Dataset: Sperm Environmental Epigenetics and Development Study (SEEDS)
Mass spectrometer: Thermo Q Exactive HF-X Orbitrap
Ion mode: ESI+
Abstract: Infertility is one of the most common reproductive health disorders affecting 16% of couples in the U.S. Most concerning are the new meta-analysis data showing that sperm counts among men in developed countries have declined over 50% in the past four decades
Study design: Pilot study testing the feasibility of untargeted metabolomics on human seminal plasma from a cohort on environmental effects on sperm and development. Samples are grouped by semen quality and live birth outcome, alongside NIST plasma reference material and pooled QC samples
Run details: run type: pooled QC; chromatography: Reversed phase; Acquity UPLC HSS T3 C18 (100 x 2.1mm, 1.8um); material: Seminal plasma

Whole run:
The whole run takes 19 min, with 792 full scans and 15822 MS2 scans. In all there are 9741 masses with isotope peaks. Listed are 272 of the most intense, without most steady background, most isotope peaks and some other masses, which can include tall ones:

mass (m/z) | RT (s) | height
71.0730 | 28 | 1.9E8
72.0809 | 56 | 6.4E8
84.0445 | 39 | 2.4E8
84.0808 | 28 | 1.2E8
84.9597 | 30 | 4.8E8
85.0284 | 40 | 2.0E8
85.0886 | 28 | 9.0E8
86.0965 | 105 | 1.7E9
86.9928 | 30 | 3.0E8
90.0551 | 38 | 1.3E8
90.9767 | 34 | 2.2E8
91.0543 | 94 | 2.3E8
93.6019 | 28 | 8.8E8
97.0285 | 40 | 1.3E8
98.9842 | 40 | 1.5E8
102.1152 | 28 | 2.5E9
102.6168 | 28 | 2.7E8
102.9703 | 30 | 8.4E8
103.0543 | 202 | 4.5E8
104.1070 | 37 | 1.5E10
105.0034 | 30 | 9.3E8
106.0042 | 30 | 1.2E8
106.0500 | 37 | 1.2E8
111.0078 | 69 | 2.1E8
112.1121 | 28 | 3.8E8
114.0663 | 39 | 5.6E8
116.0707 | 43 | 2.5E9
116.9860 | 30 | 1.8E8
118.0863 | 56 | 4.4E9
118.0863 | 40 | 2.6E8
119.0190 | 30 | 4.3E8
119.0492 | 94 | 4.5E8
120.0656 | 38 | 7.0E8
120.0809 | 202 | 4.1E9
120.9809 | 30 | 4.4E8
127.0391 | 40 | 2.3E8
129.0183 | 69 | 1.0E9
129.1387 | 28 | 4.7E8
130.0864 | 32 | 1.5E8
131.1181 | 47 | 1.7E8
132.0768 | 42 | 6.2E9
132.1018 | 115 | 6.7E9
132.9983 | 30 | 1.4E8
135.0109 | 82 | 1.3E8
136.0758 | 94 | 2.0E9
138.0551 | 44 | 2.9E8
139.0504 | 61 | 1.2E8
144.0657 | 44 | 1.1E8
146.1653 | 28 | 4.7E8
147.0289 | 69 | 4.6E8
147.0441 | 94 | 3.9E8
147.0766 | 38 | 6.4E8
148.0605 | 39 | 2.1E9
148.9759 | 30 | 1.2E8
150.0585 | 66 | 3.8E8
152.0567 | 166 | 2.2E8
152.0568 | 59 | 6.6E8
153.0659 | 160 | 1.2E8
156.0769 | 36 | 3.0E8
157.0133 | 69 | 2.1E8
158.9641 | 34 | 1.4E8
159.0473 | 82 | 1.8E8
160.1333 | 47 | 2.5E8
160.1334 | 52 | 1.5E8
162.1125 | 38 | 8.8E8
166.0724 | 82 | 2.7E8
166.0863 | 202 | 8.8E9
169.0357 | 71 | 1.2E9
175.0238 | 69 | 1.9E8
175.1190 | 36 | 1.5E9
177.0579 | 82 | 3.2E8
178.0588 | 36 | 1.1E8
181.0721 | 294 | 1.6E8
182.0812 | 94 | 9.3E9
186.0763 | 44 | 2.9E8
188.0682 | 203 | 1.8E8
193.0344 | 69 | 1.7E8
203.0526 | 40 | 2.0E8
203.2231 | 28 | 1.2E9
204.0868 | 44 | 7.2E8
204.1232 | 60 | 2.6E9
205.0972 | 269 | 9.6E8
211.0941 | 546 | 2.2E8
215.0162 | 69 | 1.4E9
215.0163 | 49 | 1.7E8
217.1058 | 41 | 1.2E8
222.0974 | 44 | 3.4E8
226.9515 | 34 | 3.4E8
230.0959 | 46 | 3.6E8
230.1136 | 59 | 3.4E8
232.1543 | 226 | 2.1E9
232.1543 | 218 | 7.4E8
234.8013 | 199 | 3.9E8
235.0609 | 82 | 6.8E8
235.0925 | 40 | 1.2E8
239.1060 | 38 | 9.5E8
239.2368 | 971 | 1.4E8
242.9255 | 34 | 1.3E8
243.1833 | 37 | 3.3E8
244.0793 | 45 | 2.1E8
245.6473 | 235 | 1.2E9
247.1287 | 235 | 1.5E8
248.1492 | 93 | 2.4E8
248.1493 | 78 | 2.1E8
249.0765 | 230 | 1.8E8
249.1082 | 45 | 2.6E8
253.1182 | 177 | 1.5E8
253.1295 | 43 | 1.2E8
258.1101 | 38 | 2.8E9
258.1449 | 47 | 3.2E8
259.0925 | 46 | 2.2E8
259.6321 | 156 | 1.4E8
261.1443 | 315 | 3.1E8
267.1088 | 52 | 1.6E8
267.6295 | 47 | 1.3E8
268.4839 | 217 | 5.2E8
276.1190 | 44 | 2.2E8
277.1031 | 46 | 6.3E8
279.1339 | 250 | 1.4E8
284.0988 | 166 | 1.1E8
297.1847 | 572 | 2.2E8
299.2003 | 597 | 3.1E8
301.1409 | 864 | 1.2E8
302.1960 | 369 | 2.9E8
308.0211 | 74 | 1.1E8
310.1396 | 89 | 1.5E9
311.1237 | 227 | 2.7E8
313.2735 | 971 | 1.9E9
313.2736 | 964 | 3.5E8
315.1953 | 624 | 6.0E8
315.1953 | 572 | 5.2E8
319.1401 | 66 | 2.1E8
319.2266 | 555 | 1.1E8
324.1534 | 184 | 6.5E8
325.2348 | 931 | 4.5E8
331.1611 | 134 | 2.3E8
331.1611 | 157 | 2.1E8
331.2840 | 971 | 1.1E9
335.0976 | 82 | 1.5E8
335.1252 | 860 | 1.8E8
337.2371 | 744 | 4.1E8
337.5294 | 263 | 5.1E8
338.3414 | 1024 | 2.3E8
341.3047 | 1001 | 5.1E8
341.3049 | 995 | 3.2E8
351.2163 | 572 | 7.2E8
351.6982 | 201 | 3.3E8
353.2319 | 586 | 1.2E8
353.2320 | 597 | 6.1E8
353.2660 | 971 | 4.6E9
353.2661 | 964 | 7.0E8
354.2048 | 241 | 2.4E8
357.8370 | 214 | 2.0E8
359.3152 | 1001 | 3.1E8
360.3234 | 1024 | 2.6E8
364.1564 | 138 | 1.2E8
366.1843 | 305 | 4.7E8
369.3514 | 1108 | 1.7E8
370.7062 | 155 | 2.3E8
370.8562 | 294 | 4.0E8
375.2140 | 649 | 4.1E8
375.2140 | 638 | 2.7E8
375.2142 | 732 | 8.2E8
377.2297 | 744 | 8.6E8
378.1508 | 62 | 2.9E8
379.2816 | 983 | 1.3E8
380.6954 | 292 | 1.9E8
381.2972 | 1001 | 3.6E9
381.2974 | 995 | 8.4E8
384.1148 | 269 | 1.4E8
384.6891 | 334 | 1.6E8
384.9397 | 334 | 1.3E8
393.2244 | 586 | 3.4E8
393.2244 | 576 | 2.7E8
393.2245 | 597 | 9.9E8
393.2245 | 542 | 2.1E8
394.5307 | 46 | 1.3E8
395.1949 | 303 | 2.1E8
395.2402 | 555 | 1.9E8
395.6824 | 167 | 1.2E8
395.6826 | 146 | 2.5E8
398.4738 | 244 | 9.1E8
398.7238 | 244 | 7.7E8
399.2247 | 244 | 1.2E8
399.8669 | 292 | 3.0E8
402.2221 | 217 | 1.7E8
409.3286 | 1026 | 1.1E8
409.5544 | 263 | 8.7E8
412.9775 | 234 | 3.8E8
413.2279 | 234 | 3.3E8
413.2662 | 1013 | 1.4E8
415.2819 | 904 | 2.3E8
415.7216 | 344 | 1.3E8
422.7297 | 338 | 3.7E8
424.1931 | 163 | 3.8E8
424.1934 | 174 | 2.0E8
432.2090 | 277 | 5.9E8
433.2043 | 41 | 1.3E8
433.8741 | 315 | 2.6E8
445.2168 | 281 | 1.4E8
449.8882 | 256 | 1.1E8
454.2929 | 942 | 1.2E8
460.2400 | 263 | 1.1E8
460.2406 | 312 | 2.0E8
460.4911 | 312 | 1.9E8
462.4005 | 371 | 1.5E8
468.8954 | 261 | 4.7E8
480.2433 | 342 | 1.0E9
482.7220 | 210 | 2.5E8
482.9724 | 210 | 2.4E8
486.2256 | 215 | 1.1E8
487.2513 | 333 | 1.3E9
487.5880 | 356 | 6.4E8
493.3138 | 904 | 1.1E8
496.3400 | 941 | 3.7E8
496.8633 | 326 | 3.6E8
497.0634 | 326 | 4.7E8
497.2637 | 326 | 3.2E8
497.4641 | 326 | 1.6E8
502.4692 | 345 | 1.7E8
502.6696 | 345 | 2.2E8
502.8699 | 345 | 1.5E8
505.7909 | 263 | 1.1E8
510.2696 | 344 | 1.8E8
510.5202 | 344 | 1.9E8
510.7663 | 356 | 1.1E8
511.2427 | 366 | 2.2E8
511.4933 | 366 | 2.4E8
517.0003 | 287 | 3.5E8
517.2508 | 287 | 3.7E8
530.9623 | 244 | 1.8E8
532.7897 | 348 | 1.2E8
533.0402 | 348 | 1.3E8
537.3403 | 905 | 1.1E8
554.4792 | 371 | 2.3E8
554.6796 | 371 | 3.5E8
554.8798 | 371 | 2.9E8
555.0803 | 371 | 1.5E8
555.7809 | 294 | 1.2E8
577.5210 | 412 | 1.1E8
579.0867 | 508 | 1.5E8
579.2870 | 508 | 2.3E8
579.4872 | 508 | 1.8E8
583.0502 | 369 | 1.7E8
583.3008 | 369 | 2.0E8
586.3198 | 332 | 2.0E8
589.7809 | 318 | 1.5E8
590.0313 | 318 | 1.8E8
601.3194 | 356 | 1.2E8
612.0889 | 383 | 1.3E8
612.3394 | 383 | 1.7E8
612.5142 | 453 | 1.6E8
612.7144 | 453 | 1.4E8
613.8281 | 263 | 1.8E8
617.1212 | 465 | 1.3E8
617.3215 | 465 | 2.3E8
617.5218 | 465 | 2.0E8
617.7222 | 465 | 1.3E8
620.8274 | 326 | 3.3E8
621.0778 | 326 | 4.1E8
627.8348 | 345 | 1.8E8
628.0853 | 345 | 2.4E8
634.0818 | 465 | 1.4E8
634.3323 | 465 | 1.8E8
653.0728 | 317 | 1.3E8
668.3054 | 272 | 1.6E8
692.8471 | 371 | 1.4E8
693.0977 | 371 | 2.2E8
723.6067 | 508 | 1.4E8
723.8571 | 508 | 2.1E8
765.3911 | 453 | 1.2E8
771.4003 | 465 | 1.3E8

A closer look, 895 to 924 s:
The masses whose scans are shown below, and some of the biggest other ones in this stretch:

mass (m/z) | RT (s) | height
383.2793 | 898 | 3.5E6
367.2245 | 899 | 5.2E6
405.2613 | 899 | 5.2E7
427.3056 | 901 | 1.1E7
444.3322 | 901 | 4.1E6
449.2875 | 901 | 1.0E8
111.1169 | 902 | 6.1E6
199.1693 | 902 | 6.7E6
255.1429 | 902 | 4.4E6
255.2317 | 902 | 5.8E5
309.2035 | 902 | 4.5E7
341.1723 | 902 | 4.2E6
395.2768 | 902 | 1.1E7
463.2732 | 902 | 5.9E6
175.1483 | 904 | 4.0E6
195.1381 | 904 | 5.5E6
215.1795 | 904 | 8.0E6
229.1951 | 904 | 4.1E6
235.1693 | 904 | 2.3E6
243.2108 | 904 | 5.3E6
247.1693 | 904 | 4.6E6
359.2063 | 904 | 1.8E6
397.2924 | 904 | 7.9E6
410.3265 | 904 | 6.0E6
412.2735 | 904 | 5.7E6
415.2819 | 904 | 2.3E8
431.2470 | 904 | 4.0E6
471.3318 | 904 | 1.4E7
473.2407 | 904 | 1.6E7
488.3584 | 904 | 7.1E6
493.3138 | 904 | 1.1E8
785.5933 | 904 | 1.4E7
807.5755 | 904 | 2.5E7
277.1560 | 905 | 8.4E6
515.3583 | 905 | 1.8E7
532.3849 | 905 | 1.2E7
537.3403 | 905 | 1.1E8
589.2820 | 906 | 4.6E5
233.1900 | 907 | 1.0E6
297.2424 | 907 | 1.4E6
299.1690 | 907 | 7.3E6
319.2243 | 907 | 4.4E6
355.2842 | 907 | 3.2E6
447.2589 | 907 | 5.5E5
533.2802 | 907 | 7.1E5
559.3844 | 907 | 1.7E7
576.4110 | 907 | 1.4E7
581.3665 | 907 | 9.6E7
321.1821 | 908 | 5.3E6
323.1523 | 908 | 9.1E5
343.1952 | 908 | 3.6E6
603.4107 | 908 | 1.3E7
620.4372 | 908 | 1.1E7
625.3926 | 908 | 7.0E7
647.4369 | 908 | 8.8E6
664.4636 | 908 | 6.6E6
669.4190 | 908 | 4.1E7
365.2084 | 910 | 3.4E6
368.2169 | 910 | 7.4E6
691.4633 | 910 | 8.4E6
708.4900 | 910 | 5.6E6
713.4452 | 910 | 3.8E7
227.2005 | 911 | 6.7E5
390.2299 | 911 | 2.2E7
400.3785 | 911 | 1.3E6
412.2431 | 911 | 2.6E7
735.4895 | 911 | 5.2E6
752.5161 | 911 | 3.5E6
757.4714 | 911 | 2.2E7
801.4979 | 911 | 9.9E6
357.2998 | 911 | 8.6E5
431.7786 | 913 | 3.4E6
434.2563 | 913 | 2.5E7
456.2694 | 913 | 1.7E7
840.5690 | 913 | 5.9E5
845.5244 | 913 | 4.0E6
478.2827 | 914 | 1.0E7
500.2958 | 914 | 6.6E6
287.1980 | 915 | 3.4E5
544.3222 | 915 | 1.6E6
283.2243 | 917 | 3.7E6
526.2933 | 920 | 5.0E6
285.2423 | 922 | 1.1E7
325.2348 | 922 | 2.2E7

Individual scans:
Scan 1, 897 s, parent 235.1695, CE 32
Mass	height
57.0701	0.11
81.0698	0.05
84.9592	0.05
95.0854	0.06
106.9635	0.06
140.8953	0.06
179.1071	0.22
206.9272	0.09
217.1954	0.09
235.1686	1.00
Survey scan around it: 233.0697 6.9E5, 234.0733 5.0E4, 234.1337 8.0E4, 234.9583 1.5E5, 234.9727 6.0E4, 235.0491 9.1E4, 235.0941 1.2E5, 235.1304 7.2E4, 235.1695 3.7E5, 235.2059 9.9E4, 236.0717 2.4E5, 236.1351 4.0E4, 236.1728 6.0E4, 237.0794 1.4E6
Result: Ion formula C15H23O2+; adduct and structure open. Confidence 0.98.
Ranked candidates for C15H22O2 [M+H]+:
- 3,5-Ditert-butyl-4-hydroxybenzaldehyde, CC(C)(C)c1cc(C=O)cc(C(C)(C)C)c1O (0.10)
- 14-deoxy-aspergiketone, C=C1CCC2(O)CC1C(C)C(=O)C2C=C(C)C (0.06)
- other (0.84)
Annotated peaks:
- 235.1686: C15H23O2+ precursor
- 179.1071: C11H15O2+ loss of C4H8
- 95.0854: C7H11+
- 81.0698: C6H9+
- 57.0701: C4H9+

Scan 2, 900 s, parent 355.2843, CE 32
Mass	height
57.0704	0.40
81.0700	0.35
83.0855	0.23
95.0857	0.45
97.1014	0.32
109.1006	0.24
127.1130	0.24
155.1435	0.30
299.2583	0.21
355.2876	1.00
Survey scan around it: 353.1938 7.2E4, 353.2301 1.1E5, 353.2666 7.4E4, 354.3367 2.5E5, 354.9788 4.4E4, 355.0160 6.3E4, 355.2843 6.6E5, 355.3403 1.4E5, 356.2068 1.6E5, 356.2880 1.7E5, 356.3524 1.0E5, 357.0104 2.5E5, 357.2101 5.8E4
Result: Tentative formulas, best first: C21H39O4+, score 0.82. The first would be C21H38O4 as [M+H]+. Under C21H39O4+: fragments: 299.2583 C18H35O3+, 155.1435 C10H19O+, 109.1006 C8H13+, 97.1014 C7H13+, 95.0857 C7H11+, 83.0855 C6H11+, 81.0700 C6H9+, 57.0704 C4H9+.

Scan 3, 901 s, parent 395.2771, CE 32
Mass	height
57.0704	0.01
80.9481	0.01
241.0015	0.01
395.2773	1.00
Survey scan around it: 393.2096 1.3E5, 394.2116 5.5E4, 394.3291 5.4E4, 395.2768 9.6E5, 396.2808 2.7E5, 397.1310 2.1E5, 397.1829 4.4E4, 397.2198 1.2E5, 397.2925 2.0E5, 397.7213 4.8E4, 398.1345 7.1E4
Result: Tentative composition C21H40NaO5+. Another ion of the same compound would help confirm this.

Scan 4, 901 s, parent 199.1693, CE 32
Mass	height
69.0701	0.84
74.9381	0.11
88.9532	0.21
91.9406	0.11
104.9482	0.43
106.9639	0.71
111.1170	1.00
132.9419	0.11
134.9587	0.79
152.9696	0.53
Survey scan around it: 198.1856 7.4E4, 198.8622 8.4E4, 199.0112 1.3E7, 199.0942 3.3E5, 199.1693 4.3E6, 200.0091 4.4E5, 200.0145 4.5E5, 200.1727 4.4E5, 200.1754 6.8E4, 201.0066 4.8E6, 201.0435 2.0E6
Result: Ion formula C12H23O2+; adduct and structure open. Some main peaks are unassigned, so the spectrum may be mixed. The spectrum may be mixed.

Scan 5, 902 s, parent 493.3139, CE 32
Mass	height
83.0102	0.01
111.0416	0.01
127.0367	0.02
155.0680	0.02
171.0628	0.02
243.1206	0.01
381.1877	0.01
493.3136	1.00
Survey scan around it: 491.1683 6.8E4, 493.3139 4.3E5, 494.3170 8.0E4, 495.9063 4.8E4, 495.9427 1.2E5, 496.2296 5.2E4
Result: [M+Na]+ of C26H46O7, probably CC(C)(C)CC(C)(C)c1ccc(OCCOCCOCCOCCOCCOCCO)cc1. Confidence 0.74.
Ranked candidates for C26H46O7 [M+Na]+:
- CC(C)(C)CC(C)(C)c1ccc(OCCOCCOCCOCCOCCOCCO)cc1 (0.74)
- other (0.26)
Annotated peaks:
- 493.3136: C26H46NaO7+ precursor
- 381.1877: C18H30NaO7+
- 243.1206: C10H20NaO5+
- 171.0628: C6H12NaO4+
- 155.0680: C6H12NaO3+
- 127.0367: C4H8NaO3+
- 111.0416: C4H8NaO2+
- 83.0102: C2H4NaO2+

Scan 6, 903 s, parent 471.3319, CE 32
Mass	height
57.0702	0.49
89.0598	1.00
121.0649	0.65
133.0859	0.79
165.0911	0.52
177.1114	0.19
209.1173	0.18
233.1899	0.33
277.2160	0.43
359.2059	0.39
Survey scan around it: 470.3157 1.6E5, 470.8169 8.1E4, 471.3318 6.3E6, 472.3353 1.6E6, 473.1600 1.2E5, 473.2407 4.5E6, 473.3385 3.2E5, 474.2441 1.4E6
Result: Elutes with scan 5, and together they fit one molecule, C26H46O7, as [M+Na]+ there and [M+H]+ here. [M+H]+ of C26H46O7, probably CC(C)(C)CC(C)(C)c1ccc(OCCOCCOCCOCCOCCOCCO)cc1. Confidence 0.71.
Ranked candidates for C26H46O7 [M+H]+:
- CC(C)(C)CC(C)(C)c1ccc(OCCOCCOCCOCCOCCOCCO)cc1 (0.71)
- other (0.29)
Annotated peaks:
- 359.2059: C18H31O7+ (*c1ccc(OCCOCCOCCOCCOCCOCCO)cc1)
- 277.2160: C18H29O2+ (*CCOCCOc1ccc(C(C)(C)CC(C)(C)C)cc1)
- 233.1899: C16H25O+ (*CCOc1ccc(C(C)(C)CC(C)(C)C)cc1)
- 209.1173: C12H17O3+
- 165.0911: C10H13O2+
- 121.0649: C8H9O+
- 57.0702: C4H9+ (*C(C)(C)C)

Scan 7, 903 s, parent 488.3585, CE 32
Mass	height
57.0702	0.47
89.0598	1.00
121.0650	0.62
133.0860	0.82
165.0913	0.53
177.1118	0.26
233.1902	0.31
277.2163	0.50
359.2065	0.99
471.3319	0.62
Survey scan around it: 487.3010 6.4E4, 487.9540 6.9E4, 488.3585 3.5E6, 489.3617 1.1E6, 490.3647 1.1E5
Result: Elutes with scan 5, and the two masses fit one molecule, C26H46O7, as [M+Na]+ there and [M+NH4]+ here. [M+NH4]+ of C26H46O7, probably CC(C)(C)CC(C)(C)c1ccc(OCCOCCOCCOCCOCCOCCO)cc1. Confidence 0.78.
Ranked candidates for C26H46O7 [M+NH4]+:
- CC(C)(C)CC(C)(C)c1ccc(OCCOCCOCCOCCOCCOCCO)cc1 (0.78)
- other (0.22)
Annotated peaks:
- 471.3319: C26H47O7+ loss of NH3
- 359.2065: C18H31O7+ (*c1ccc(OCCOCCOCCOCCOCCOCCO)cc1)
- 233.1902: C16H25O+ (*CCOc1ccc(C(C)(C)CC(C)(C)C)cc1)
- 165.0913: C10H13O2+
- 121.0650: C8H9O+
- 57.0702: C4H9+ (*C(C)(C)C)

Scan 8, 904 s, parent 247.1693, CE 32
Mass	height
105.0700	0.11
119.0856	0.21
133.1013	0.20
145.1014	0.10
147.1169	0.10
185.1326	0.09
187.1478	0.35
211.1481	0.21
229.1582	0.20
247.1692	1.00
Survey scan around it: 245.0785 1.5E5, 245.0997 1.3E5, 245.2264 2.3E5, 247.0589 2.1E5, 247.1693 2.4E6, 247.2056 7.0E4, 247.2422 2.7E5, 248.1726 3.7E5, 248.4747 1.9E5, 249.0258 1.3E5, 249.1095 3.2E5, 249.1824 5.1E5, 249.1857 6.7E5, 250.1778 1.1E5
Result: Ion formula C16H23O2+; adduct and structure open. Confidence 1.00.
Annotated peaks:
- 247.1692: C16H23O2+ precursor
- 229.1582: C16H21O+ loss of H2O
- 211.1481: C16H19+ loss of 2 H2O
- 187.1478: C14H19+ loss of C2H4O2
- 185.1326: C14H17+ loss of C2H6O2
- 147.1169: C11H15+
- 145.1014: C11H13+
- 133.1013: C10H13+
- 119.0856: C9H11+
- 105.0700: C8H9+

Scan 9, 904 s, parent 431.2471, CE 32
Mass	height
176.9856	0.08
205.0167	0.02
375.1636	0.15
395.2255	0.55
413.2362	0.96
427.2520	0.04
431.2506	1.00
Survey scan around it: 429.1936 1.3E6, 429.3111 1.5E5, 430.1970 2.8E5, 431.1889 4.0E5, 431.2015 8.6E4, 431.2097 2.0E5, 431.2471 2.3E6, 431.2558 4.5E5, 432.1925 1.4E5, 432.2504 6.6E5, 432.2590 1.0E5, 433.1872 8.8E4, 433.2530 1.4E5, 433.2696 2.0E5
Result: Neutral losses: H2O to 413.2362, 2 H2O to 395.2255. Tentative formulas, best first: C22H39O6S+, score 0.23.

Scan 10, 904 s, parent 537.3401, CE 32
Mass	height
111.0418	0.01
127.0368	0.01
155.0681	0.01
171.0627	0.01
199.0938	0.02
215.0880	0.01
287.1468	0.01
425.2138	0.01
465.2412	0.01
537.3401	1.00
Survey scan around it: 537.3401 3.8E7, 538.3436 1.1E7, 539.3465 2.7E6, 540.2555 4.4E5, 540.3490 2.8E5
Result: [M+Na]+ of C28H50O8; best candidate, uncertain: CC(C)(C)CC(C)(C)c1ccc(OCCOCCOCCOCCOCCOCCOCCO)cc1. Confidence 0.64. Likely class: Benzene and substituted derivatives.
Ranked candidates for C28H50O8 [M+Na]+:
- CC(C)(C)CC(C)(C)c1ccc(OCCOCCOCCOCCOCCOCCOCCO)cc1 (0.64)
- other (0.36)
Annotated peaks:
- 537.3401: C28H50NaO8+ precursor
- 425.2138: C20H34NaO8+
- 287.1468: C12H24NaO6+
- 199.0938: C8H16NaO4+
- 171.0627: C6H12NaO4+
- 155.0681: C6H12NaO3+
- 127.0368: C4H8NaO3+
- 111.0418: C4H8NaO2+

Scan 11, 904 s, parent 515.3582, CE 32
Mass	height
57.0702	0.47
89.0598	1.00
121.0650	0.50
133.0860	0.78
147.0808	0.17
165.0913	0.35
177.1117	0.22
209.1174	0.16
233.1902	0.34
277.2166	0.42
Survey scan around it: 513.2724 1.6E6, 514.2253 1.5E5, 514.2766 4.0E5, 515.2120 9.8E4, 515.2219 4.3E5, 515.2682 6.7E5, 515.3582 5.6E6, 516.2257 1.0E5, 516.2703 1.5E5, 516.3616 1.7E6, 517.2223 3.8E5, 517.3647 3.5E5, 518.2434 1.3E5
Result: Appears at about the same time as scan 10, and together they fit one molecule, C28H50O8, as [M+Na]+ there and [M+H]+ here. [M+H]+ of C28H50O8, probably CC(C)(C)CC(C)(C)c1ccc(OCCOCCOCCOCCOCCOCCOCCO)cc1. Confidence 0.72.
Ranked candidates for C28H50O8 [M+H]+:
- CC(C)(C)CC(C)(C)c1ccc(OCCOCCOCCOCCOCCOCCOCCO)cc1 (0.72)
- other (0.28)
Annotated peaks:
- 277.2166: C18H29O2+ (*CCOCCOc1ccc(C(C)(C)CC(C)(C)C)cc1)
- 233.1902: C16H25O+ (*CCOc1ccc(C(C)(C)CC(C)(C)C)cc1)
- 209.1174: C12H17O3+
- 165.0913: C10H13O2+
- 147.0808: C10H11O+
- 121.0650: C8H9O+
- 57.0702: C4H9+ (*C(C)(C)C)

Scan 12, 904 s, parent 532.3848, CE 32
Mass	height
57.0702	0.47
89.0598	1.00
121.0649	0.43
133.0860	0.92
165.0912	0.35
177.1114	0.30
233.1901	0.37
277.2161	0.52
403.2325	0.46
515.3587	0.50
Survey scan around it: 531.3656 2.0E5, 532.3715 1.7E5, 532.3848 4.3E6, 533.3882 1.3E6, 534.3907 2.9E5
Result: Elutes with scan 11, and together they fit one molecule, C28H50O8, as [M+H]+ there and [M+NH4]+ here. [M+NH4]+ of C28H50O8, probably CC(C)(C)CC(C)(C)c1ccc(OCCOCCOCCOCCOCCOCCOCCO)cc1. Confidence 0.79.
Ranked candidates for C28H50O8 [M+NH4]+:
- CC(C)(C)CC(C)(C)c1ccc(OCCOCCOCCOCCOCCOCCOCCO)cc1 (0.79)
- other (0.21)
Annotated peaks:
- 515.3587: C28H51O8+ loss of NH3
- 403.2325: C20H35O8+ (*c1ccc(OCCOCCOCCOCCOCCOCCOCCO)cc1)
- 277.2161: C18H29O2+ (*CCOCCOc1ccc(C(C)(C)CC(C)(C)C)cc1)
- 233.1901: C16H25O+ (*CCOc1ccc(C(C)(C)CC(C)(C)C)cc1)
- 165.0912: C10H13O2+
- 121.0649: C8H9O+
- 57.0702: C4H9+ (*C(C)(C)C)

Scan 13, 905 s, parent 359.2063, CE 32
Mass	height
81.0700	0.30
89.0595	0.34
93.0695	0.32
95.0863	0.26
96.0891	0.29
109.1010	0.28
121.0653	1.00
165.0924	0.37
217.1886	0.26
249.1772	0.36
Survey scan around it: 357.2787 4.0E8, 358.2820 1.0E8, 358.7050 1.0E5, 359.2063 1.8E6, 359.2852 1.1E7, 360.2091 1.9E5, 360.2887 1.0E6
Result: Tentative composition C18H31O7+. The call may need more than this one scan. The spectrum may be mixed.

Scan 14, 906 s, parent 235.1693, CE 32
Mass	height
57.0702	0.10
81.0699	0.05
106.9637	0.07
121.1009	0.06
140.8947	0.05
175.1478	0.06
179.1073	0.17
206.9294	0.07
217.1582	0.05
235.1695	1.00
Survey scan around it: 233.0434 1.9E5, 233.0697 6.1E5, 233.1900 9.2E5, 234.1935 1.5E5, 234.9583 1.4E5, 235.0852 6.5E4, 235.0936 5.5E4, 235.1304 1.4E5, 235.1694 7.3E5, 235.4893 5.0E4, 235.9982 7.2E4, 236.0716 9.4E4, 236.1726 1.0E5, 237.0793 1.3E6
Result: Ion formula C15H23O2+; adduct and structure open. Confidence 1.00.
Annotated peaks:
- 235.1695: C15H23O2+ precursor
- 217.1582: C15H21O+ loss of H2O
- 179.1073: C11H15O2+ loss of C4H8
- 175.1478: C13H19+ loss of C2H4O2
- 121.1009: C9H13+
- 81.0699: C6H9+
- 57.0702: C4H9+

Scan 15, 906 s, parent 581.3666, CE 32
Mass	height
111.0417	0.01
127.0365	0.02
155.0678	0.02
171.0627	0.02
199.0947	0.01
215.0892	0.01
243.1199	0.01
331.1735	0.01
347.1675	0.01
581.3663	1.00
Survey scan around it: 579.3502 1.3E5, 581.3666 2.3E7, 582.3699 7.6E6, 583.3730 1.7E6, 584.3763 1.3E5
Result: [M+Na]+ of C30H54O9; best candidate, uncertain: Anapoe-X-114, CC(C)(C)CC(C)(C)c1ccc(OCCOCCOCCOCCOCCOCCOCCOCCO)cc1. Confidence 0.64.
Ranked candidates for C30H54O9 [M+Na]+:
- Anapoe-X-114, CC(C)(C)CC(C)(C)c1ccc(OCCOCCOCCOCCOCCOCCOCCOCCO)cc1 (0.64)
- other (0.36)
Annotated peaks:
- 581.3663: C30H54NaO9+ precursor
- 347.1675: C14H28NaO8+
- 331.1735: C14H28NaO7+
- 243.1199: C10H20NaO5+
- 215.0892: C8H16NaO5+
- 199.0947: C8H16NaO4+
- 171.0627: C6H12NaO4+
- 155.0678: C6H12NaO3+
- 127.0365: C4H8NaO3+
- 111.0417: C4H8NaO2+

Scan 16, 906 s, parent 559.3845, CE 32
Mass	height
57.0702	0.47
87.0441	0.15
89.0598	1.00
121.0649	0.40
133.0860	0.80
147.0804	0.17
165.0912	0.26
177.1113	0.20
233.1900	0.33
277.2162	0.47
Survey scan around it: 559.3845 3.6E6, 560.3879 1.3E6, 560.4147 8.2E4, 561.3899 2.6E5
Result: Elutes with scan 15, and the two masses fit one molecule, C30H54O9, as [M+Na]+ there and [M+H]+ here. [M+H]+ of C30H54O9; best candidate, uncertain: Anapoe-X-114, CC(C)(C)CC(C)(C)c1ccc(OCCOCCOCCOCCOCCOCCOCCOCCO)cc1. Confidence 0.70. Likely class: Benzene and substituted derivatives.
Ranked candidates for C30H54O9 [M+H]+:
- Anapoe-X-114, CC(C)(C)CC(C)(C)c1ccc(OCCOCCOCCOCCOCCOCCOCCOCCO)cc1 (0.70)
- other (0.30)
Annotated peaks:
- 277.2162: C18H29O2+
- 233.1900: C16H25O+
- 165.0912: C10H13O2+
- 147.0804: C10H11O+
- 133.0860: C6H13O3+
- 121.0649: C8H9O+
- 89.0598: C4H9O2+
- 87.0441: C4H7O2+
- 57.0702: C4H9+

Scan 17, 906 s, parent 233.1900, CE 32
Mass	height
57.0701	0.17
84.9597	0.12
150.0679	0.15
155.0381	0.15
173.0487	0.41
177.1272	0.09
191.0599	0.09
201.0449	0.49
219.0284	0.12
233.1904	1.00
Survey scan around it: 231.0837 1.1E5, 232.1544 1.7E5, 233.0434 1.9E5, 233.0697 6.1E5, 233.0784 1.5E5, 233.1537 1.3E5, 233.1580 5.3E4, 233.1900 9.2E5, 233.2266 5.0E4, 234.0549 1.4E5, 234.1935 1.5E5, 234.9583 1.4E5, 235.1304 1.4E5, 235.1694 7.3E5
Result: Comes out with scan 11, whose fragments include this mass, so it may be a piece formed before the scan. Going by this scan only: Ion formula C16H25O+; adduct and structure open. Another ion of the same compound would help confirm this. Some main peaks are unassigned, so the spectrum may be mixed. The spectrum may be mixed.

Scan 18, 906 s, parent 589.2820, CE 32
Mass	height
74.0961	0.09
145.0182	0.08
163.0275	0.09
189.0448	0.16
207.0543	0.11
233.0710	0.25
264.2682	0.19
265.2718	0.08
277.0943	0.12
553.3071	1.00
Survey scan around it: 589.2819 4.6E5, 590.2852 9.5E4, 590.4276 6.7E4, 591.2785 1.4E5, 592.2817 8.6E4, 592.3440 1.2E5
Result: Neutral losses: HCl to 553.3071. Low-mass fragments fit 74.0961 C4H12N+.

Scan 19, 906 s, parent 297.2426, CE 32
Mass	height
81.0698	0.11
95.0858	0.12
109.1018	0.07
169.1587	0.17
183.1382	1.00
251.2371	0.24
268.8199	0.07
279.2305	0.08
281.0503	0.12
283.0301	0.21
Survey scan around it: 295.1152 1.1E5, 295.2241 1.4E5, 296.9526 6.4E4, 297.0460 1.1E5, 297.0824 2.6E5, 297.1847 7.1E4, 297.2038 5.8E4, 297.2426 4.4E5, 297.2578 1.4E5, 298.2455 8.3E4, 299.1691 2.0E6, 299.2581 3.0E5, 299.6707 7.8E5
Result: Likely formula C18H32O3 ([M+H]+, ion C18H33O3+). Confidence 0.84. The spectrum may be mixed.
Annotated peaks:
- 251.2371: C17H31O+ loss of CH2O2
- 183.1382: C11H19O2+
- 169.1587: C11H21O+
- 109.1018: C8H13+
- 95.0858: C7H11+
- 81.0698: C6H9+

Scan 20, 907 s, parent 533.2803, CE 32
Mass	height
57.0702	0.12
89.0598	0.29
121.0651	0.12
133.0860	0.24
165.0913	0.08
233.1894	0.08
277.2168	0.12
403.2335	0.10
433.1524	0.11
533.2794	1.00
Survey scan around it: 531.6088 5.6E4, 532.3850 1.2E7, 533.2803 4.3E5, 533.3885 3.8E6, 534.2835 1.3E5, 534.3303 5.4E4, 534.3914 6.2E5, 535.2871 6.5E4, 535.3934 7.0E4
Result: Likely formula C35H36N2O3 ([M+H]+, ion C35H37N2O3+). This scan alone may not settle the call. Confidence 0.88. The spectrum may be mixed.
Annotated peaks:
- 533.2794: C35H37N2O3+ precursor
- 233.1894: C16H25O+
- 165.0913: C10H13O2+
- 121.0651: C8H9O+
- 57.0702: C4H9+

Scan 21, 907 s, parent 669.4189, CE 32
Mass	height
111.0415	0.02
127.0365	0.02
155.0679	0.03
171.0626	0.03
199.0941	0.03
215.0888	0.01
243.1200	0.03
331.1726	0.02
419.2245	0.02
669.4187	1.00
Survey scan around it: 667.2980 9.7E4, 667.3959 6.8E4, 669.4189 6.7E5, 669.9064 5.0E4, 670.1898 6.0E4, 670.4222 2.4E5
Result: Tentatively Oxtoxynol-10, CC(C)(C)CC(C)(C)c1ccc(OCCOCCOCCOCCOCCOCCOCCOCCOCCOCCO)cc1 or a related isomer (C34H62O11, [M+Na]+). Confidence 0.50.
Ranked candidates for C34H62O11 [M+Na]+:
- Oxtoxynol-10, CC(C)(C)CC(C)(C)c1ccc(OCCOCCOCCOCCOCCOCCOCCOCCOCCOCCO)cc1 (0.37)
- CCOC(COCCOCCOCCOCCOCCOCCOCCOCCO)Oc1ccc(C(C)(C)CC(C)(C)C)cc1 (0.05)
- CC(C)(C)CC(C)(C)c1ccccc1OCCOCCOCCOCCOCCOCCOCCOCCOCCOCCO (0.03)
- other (0.55)
Annotated peaks:
- 669.4187: C34H62NaO11+ precursor
- 419.2245: C18H36NaO9+
- 331.1726: C14H28NaO7+
- 243.1200: C10H20NaO5+
- 215.0888: C8H16NaO5+
- 199.0941: C8H16NaO4+
- 171.0626: C6H12NaO4+
- 155.0679: C6H12NaO3+
- 127.0365: C4H8NaO3+
- 111.0415: C4H8NaO2+

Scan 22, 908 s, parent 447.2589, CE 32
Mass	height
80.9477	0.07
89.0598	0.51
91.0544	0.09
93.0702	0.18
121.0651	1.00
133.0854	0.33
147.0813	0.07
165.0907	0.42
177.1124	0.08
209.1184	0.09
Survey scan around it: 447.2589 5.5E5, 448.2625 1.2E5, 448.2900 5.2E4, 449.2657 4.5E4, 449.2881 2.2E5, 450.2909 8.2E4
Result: [M+H]+ of C22H38O9; best candidate, uncertain: OCCOCCOCCOCCOCCOCCOCCOCCOc1ccccc1. Confidence 0.63. Likely class: Phenol ethers.
Ranked candidates for C22H38O9 [M+H]+:
- OCCOCCOCCOCCOCCOCCOCCOCCOc1ccccc1 (0.63)
- other (0.37)
Annotated peaks:
- 209.1184: C12H17O3+
- 177.1124: C8H17O4+
- 165.0907: C10H13O2+
- 147.0813: C10H11O+
- 133.0854: C6H13O3+
- 121.0651: C8H9O+
- 93.0702: C7H9+
- 91.0544: C7H7+
- 89.0598: C4H9O2+

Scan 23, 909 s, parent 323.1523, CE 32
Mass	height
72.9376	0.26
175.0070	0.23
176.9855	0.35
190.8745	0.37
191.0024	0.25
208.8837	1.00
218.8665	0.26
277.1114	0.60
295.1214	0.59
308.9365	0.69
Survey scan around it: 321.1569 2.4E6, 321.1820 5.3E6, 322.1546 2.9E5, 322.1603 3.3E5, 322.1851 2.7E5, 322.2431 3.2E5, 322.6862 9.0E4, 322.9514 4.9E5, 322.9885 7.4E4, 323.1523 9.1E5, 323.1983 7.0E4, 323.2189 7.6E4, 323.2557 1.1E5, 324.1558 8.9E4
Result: Neutral losses: C2H4 to 295.1214, C2H6O to 277.1114. The spectrum may be mixed.

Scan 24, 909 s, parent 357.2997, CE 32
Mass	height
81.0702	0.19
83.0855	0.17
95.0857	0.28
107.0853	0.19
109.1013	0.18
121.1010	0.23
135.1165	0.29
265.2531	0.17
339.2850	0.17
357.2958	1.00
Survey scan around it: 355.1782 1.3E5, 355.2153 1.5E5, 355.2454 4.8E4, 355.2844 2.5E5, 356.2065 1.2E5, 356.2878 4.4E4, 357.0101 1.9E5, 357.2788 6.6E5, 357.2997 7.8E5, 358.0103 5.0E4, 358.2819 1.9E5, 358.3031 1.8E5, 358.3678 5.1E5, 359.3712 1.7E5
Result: [M+H]+ of C21H40O4. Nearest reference: MG 18:1; the fit is partial. Double-bond position and branching are not determined.
Annotated peaks:
- 265.2531: C18H33O+ loss of C3H8O3
- 135.1165: C10H15+
- 121.1010: C9H13+
- 109.1013: C8H13+
- 107.0853: C8H11+
- 95.0857: C7H11+
- 83.0855: C6H11+
- 81.0702: C6H9+

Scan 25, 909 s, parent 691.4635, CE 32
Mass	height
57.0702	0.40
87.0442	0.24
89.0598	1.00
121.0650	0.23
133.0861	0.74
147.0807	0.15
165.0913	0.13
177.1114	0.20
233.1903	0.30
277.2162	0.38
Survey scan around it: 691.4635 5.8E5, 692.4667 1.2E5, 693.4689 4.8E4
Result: [M+H]+ of C36H66O12; best candidate, uncertain: Octoxynol-11, CC(C)(C)CC(C)(C)c1ccc(OCCOCCOCCOCCOCCOCCOCCOCCOCCOCCOCCO)cc1. Confidence 0.53.
Ranked candidates for C36H66O12 [M+H]+:
- Octoxynol-11, CC(C)(C)CC(C)(C)c1ccc(OCCOCCOCCOCCOCCOCCOCCOCCOCCOCCOCCO)cc1 (0.53)
- CCCCCCCCc1ccc(OCCOCCOCCOCCOCCOCCOCCOCCOCCOCCOCCO)cc1 (0.05)
- other (0.42)
Annotated peaks:
- 277.2162: C18H29O2+
- 233.1903: C16H25O+
- 177.1114: C8H17O4+
- 165.0913: C10H13O2+
- 147.0807: C10H11O+
- 133.0861: C6H13O3+
- 121.0650: C8H9O+
- 89.0598: C4H9O2+
- 87.0442: C4H7O2+
- 57.0702: C4H9+

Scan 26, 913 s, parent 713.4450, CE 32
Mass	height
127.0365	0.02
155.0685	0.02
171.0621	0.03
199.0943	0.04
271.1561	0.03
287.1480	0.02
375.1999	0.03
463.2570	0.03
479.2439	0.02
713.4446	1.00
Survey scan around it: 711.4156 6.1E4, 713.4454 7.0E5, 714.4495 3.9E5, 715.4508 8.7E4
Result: Appears at about the same time as scan 25, and together they fit one molecule, C36H66O12, as [M+H]+ there and [M+Na]+ here. The ion is then C36H66NaO12+.
Ranked candidates for C36H66O12 [M+Na]+:
- Octoxynol-11, CC(C)(C)CC(C)(C)c1ccc(OCCOCCOCCOCCOCCOCCOCCOCCOCCOCCOCCO)cc1 (0.51)
- other (0.49)
Annotated peaks:
- 713.4446: C36H66NaO12+ precursor
- 375.1999: C16H32NaO8+
- 199.0943: C8H16NaO4+
- 171.0621: C6H12NaO4+
- 155.0685: C6H12NaO3+
- 127.0365: C4H8NaO3+

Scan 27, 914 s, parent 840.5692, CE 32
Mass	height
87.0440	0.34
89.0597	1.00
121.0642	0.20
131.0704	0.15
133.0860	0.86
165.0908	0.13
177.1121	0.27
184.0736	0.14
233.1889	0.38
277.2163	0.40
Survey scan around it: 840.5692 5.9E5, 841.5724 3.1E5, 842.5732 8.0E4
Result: Likely formula C42H78O15 ([M+NH4]+, ion C42H82NO15+). Confidence 0.72.
Annotated peaks:
- 277.2163: C18H29O2+
- 177.1121: C8H17O4+
- 165.0908: C10H13O2+
- 133.0860: C6H13O3+
- 131.0704: C6H11O3+
- 121.0642: C8H9O+
- 89.0597: C4H9O2+
- 87.0440: C4H7O2+

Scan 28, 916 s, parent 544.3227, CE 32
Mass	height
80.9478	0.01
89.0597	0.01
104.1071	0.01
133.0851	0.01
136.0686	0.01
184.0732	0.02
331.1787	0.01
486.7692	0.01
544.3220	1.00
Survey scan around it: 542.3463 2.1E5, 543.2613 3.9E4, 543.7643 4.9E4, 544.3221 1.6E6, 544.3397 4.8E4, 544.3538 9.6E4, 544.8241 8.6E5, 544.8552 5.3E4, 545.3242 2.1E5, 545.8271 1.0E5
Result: Low-mass fragments fit 104.1071 C5H14NO+, 89.0597 C4H9O2+.

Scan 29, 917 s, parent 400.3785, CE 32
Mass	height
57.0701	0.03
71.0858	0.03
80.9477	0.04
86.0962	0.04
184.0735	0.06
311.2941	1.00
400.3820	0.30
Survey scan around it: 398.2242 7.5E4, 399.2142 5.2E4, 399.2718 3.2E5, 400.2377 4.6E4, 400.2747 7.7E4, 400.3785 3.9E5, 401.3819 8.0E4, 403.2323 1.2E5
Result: Likely formula C24H50NO3 ([M]+, ion C24H50NO3+). Confidence 0.82.
Ranked candidates for C24H50NO3 [M]+:
- 2-hydroxyethyl-dimethyl-(2-octadecanoyloxyethyl)azanium, CCCCCCCCCCCCCCCCCC(=O)OCC[N+](C)(C)CCO (0.49)
- other (0.51)
Annotated peaks:
- 400.3820: C24H50NO3+ precursor
- 311.2941: C20H39O2+ loss of C4H11NO

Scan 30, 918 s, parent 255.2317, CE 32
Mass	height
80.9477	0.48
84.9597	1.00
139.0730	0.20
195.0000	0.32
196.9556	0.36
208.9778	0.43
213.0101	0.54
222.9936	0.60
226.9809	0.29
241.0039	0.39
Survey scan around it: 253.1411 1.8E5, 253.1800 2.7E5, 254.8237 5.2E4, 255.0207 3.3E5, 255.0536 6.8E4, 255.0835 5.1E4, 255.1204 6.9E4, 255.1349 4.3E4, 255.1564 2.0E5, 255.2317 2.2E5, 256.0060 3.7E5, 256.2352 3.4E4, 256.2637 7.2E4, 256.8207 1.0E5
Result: Ion formula C16H31O2+; adduct and structure open. Another ion of the same compound would help confirm this. Some main peaks are unassigned, so the spectrum may be mixed. The spectrum may be mixed.

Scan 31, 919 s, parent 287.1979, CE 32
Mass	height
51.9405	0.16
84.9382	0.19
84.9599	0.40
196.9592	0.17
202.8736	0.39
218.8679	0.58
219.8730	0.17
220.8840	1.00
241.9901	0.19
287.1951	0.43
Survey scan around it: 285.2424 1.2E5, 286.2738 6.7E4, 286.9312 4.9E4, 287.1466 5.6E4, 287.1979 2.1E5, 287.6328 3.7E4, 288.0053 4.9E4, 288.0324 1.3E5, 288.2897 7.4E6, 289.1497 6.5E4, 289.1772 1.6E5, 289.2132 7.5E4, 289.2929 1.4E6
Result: Likely inorganic or metal-containing ion. This scan alone may not settle the call. Confidence 0.78.

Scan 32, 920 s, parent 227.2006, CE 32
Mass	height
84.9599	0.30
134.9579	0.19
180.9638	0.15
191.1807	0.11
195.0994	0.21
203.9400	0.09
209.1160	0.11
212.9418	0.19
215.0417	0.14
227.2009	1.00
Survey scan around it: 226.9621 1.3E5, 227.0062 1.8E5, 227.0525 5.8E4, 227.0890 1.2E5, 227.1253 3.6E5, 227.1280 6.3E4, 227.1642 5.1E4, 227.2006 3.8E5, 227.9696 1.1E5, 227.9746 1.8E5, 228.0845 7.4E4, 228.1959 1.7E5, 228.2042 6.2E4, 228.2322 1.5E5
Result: Tentative composition C14H27O2+. May be an in-source fragment. The spectrum may be mixed.

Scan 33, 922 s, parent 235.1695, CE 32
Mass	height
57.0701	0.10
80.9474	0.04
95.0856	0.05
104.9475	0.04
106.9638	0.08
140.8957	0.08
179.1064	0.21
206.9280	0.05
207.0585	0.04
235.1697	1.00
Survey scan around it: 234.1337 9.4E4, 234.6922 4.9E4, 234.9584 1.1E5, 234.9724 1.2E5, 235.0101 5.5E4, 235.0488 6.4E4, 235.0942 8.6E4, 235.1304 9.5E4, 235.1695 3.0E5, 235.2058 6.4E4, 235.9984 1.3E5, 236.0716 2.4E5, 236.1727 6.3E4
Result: Ion formula C15H23O2+; adduct and structure open. The spectrum may be mixed.

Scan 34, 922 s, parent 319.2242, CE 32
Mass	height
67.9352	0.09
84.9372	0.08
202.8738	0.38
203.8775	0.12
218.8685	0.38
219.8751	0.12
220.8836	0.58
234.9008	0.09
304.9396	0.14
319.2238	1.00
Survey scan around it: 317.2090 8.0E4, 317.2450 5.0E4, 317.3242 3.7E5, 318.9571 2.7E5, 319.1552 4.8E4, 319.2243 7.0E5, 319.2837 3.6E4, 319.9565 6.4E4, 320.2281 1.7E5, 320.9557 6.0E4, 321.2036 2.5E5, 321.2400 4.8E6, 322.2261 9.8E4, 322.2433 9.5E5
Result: This mass peaks at the same time as that of scan 19, and the two masses fit one molecule, C18H32O3, as [M+H]+ there and [M+Na]+ here. The ion is then C18H32NaO3+.

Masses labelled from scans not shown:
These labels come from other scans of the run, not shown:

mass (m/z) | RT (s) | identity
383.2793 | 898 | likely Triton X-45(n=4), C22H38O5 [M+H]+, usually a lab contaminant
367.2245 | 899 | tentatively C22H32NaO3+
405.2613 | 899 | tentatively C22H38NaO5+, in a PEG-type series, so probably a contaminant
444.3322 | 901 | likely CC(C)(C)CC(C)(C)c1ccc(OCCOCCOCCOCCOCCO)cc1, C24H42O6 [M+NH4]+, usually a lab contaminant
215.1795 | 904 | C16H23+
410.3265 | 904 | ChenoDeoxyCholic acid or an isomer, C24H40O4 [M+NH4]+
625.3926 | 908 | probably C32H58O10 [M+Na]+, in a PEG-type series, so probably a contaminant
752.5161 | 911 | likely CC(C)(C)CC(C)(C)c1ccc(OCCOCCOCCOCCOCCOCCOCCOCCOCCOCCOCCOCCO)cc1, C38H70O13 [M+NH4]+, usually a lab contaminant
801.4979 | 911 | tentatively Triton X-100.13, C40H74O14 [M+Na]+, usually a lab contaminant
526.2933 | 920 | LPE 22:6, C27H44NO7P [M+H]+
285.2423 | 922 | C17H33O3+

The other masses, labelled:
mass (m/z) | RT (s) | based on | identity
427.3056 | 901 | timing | probably [M+H]+ of the molecule that gives 444.3322 (likely CC(C)(C)CC(C)(C)c1ccc(OCCOCCOCCOCCOCCO)cc1), usually a lab contaminant
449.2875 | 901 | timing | probably [M+Na]+ of the molecule that gives 444.3322 (likely CC(C)(C)CC(C)(C)c1ccc(OCCOCCOCCOCCOCCO)cc1), usually a lab contaminant
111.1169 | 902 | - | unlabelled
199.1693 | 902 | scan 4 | probably C12H23O2+ (the spectrum may be mixed)
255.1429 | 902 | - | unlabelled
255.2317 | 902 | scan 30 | probably C16H31O2+ (the spectrum may be mixed)
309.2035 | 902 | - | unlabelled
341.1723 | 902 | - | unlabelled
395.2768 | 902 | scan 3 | tentatively C21H40NaO5+
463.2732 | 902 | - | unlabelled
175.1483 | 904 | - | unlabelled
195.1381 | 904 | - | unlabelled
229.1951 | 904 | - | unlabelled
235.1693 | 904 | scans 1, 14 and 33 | C15H23O2+
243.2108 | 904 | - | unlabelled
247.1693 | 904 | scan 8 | C16H23O2+
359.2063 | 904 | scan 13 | tentatively C18H31O7+ (the spectrum may be mixed)
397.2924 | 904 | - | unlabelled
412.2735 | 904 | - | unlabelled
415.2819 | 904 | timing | probably [M+Na]+ of the molecule that gives 410.3265 (ChenoDeoxyCholic acid or an isomer)
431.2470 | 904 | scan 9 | unlabelled
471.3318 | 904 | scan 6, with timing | probably [M+H]+ of the molecule that gives 493.3138 (C26H46O7), usually a lab contaminant
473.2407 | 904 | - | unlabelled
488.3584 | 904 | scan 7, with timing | probably [M+NH4]+ of the molecule that gives 493.3138 (C26H46O7), usually a lab contaminant
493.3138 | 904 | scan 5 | likely CC(C)(C)CC(C)(C)c1ccc(OCCOCCOCCOCCOCCOCCO)cc1, C26H46O7 [M+Na]+, usually a lab contaminant
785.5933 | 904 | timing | probably [2M+H]+ of the molecule that gives 410.3265 (ChenoDeoxyCholic acid or an isomer)
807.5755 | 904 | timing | probably [2M+Na]+ of the molecule that gives 410.3265 (ChenoDeoxyCholic acid or an isomer)
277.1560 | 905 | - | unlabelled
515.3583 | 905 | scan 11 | likely CC(C)(C)CC(C)(C)c1ccc(OCCOCCOCCOCCOCCOCCOCCO)cc1, C28H50O8 [M+H]+, usually a lab contaminant
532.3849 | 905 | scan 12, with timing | probably [M+NH4]+ of the molecule that gives 515.3583 (C28H50O8), usually a lab contaminant
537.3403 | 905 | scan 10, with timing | probably [M+Na]+ of the molecule that gives 515.3583 (C28H50O8), usually a lab contaminant
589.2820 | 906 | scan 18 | unlabelled
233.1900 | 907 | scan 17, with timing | C16H25O+, probably an in-source fragment of the molecule that gives 515.3583 (C28H50O8), usually a lab contaminant
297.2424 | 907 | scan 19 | probably C18H32O3 [M+H]+ (the spectrum may be mixed)
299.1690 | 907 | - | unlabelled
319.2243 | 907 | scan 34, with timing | probably [M+Na]+ of the molecule that gives 297.2424 (C18H32O3)
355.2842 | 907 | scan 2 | unlabelled
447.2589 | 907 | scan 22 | tentatively OCCOCCOCCOCCOCCOCCOCCOCCOc1ccccc1, C22H38O9 [M+H]+, usually a lab contaminant
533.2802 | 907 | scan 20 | probably C35H36N2O3 [M+H]+ (the spectrum may be mixed)
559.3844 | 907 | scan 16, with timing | probably [M+H]+ of the molecule that gives 581.3665 (tentatively Anapoe-X-114), usually a lab contaminant
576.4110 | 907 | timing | probably [M+NH4]+ of the molecule that gives 581.3665 (tentatively Anapoe-X-114), usually a lab contaminant
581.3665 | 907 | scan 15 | tentatively Anapoe-X-114, C30H54O9 [M+Na]+, usually a lab contaminant
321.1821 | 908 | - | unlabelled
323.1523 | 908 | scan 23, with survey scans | probably an isotope peak of 321.1569
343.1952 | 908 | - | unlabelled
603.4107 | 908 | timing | probably [M+H]+ of the molecule that gives 625.3926 (C32H58O10), in a PEG-type series, so probably a contaminant
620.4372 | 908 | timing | probably [M+NH4]+ of the molecule that gives 625.3926 (C32H58O10), in a PEG-type series, so probably a contaminant
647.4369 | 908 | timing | probably [M+H]+ of the molecule that gives 669.4190 (tentatively Oxtoxynol-10 or an isomer), usually a lab contaminant
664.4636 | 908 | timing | probably [M+NH4]+ of the molecule that gives 669.4190 (tentatively Oxtoxynol-10 or an isomer), usually a lab contaminant
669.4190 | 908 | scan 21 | tentatively Oxtoxynol-10 or an isomer, C34H62O11 [M+Na]+, usually a lab contaminant
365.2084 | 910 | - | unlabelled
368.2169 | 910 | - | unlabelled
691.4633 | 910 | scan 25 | tentatively Octoxynol-11, C36H66O12 [M+H]+, usually a lab contaminant
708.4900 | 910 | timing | probably [M+NH4]+ of the molecule that gives 691.4633 (tentatively Octoxynol-11), usually a lab contaminant
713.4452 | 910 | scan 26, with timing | probably [M+Na]+ of the molecule that gives 691.4633 (tentatively Octoxynol-11), usually a lab contaminant
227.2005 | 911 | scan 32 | tentatively C14H27O2+ (the spectrum may be mixed)
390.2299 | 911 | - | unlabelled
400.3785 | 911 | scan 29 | probably C24H50NO3 [M]+
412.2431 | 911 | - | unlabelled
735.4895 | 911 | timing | probably [M+H]+ of the molecule that gives 752.5161 (C38H70O13), usually a lab contaminant
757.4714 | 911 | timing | probably [M+Na]+ of the molecule that gives 752.5161 (C38H70O13), usually a lab contaminant
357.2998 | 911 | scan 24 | tentatively MG 18:1 or an isomer, C21H40O4 [M+H]+
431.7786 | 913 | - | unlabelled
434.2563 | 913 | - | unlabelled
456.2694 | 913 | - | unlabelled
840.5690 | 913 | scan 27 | probably C42H78O15 [M+NH4]+
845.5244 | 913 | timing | probably [M+Na]+ of the molecule that gives 840.5690 (C42H78O15)
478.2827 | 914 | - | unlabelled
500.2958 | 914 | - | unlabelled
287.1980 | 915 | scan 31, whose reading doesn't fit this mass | unlabelled
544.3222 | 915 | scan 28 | unlabelled
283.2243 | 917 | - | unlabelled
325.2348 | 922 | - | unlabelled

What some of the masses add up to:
- At 901 s, 3 masses probably come from one molecule, likely CC(C)(C)CC(C)(C)c1ccc(OCCOCCOCCOCCOCCO)cc1 (C24H42O6), usually a lab contaminant: 444.3322 [M+NH4]+, 427.3056 [M+H]+ and 449.2875 [M+Na]+.
- At 904 s, 3 masses probably come from one molecule, likely CC(C)(C)CC(C)(C)c1ccc(OCCOCCOCCOCCOCCOCCO)cc1 (C26H46O7), usually a lab contaminant: 493.3138 [M+Na]+, 471.3318 [M+H]+ and 488.3584 [M+NH4]+.
- At 904 s, 4 masses probably come from one molecule, ChenoDeoxyCholic acid or an isomer (C24H40O4): 410.3265 [M+NH4]+, 415.2819 [M+Na]+, 785.5933 [2M+H]+ and 807.5755 [2M+Na]+.
- At 905 s, 4 masses probably come from one molecule, likely CC(C)(C)CC(C)(C)c1ccc(OCCOCCOCCOCCOCCOCCOCCO)cc1 (C28H50O8), usually a lab contaminant: 515.3583 [M+H]+, 537.3403 [M+Na]+, 532.3849 [M+NH4]+ and 233.1900 fragment.
- At 907 s, 3 masses probably come from one molecule, tentatively Anapoe-X-114 (C30H54O9), usually a lab contaminant: 581.3665 [M+Na]+, 559.3844 [M+H]+ and 576.4110 [M+NH4]+.
- At 907 s, 2 masses probably come from one molecule, C18H32O3: 297.2424 [M+H]+ and 319.2243 [M+Na]+.
- At 908 s, 3 masses probably come from one molecule, tentatively Oxtoxynol-10 or an isomer (C34H62O11), usually a lab contaminant: 669.4190 [M+Na]+, 647.4369 [M+H]+ and 664.4636 [M+NH4]+.
- At 908 s, 3 masses probably come from one molecule, C32H58O10, in a PEG-type series, so probably a contaminant: 625.3926 [M+Na]+, 603.4107 [M+H]+ and 620.4372 [M+NH4]+.
- At 910 s, 3 masses probably come from one molecule, tentatively Octoxynol-11 (C36H66O12), usually a lab contaminant: 691.4633 [M+H]+, 713.4452 [M+Na]+ and 708.4900 [M+NH4]+.
- At 911 s, 3 masses probably come from one molecule, likely CC(C)(C)CC(C)(C)c1ccc(OCCOCCOCCOCCOCCOCCOCCOCCOCCOCCOCCOCCO)cc1 (C38H70O13), usually a lab contaminant: 752.5161 [M+NH4]+, 735.4895 [M+H]+ and 757.4714 [M+Na]+.
- At 913 s, 2 masses probably come from one molecule, C42H78O15: 840.5690 [M+NH4]+ and 845.5244 [M+Na]+.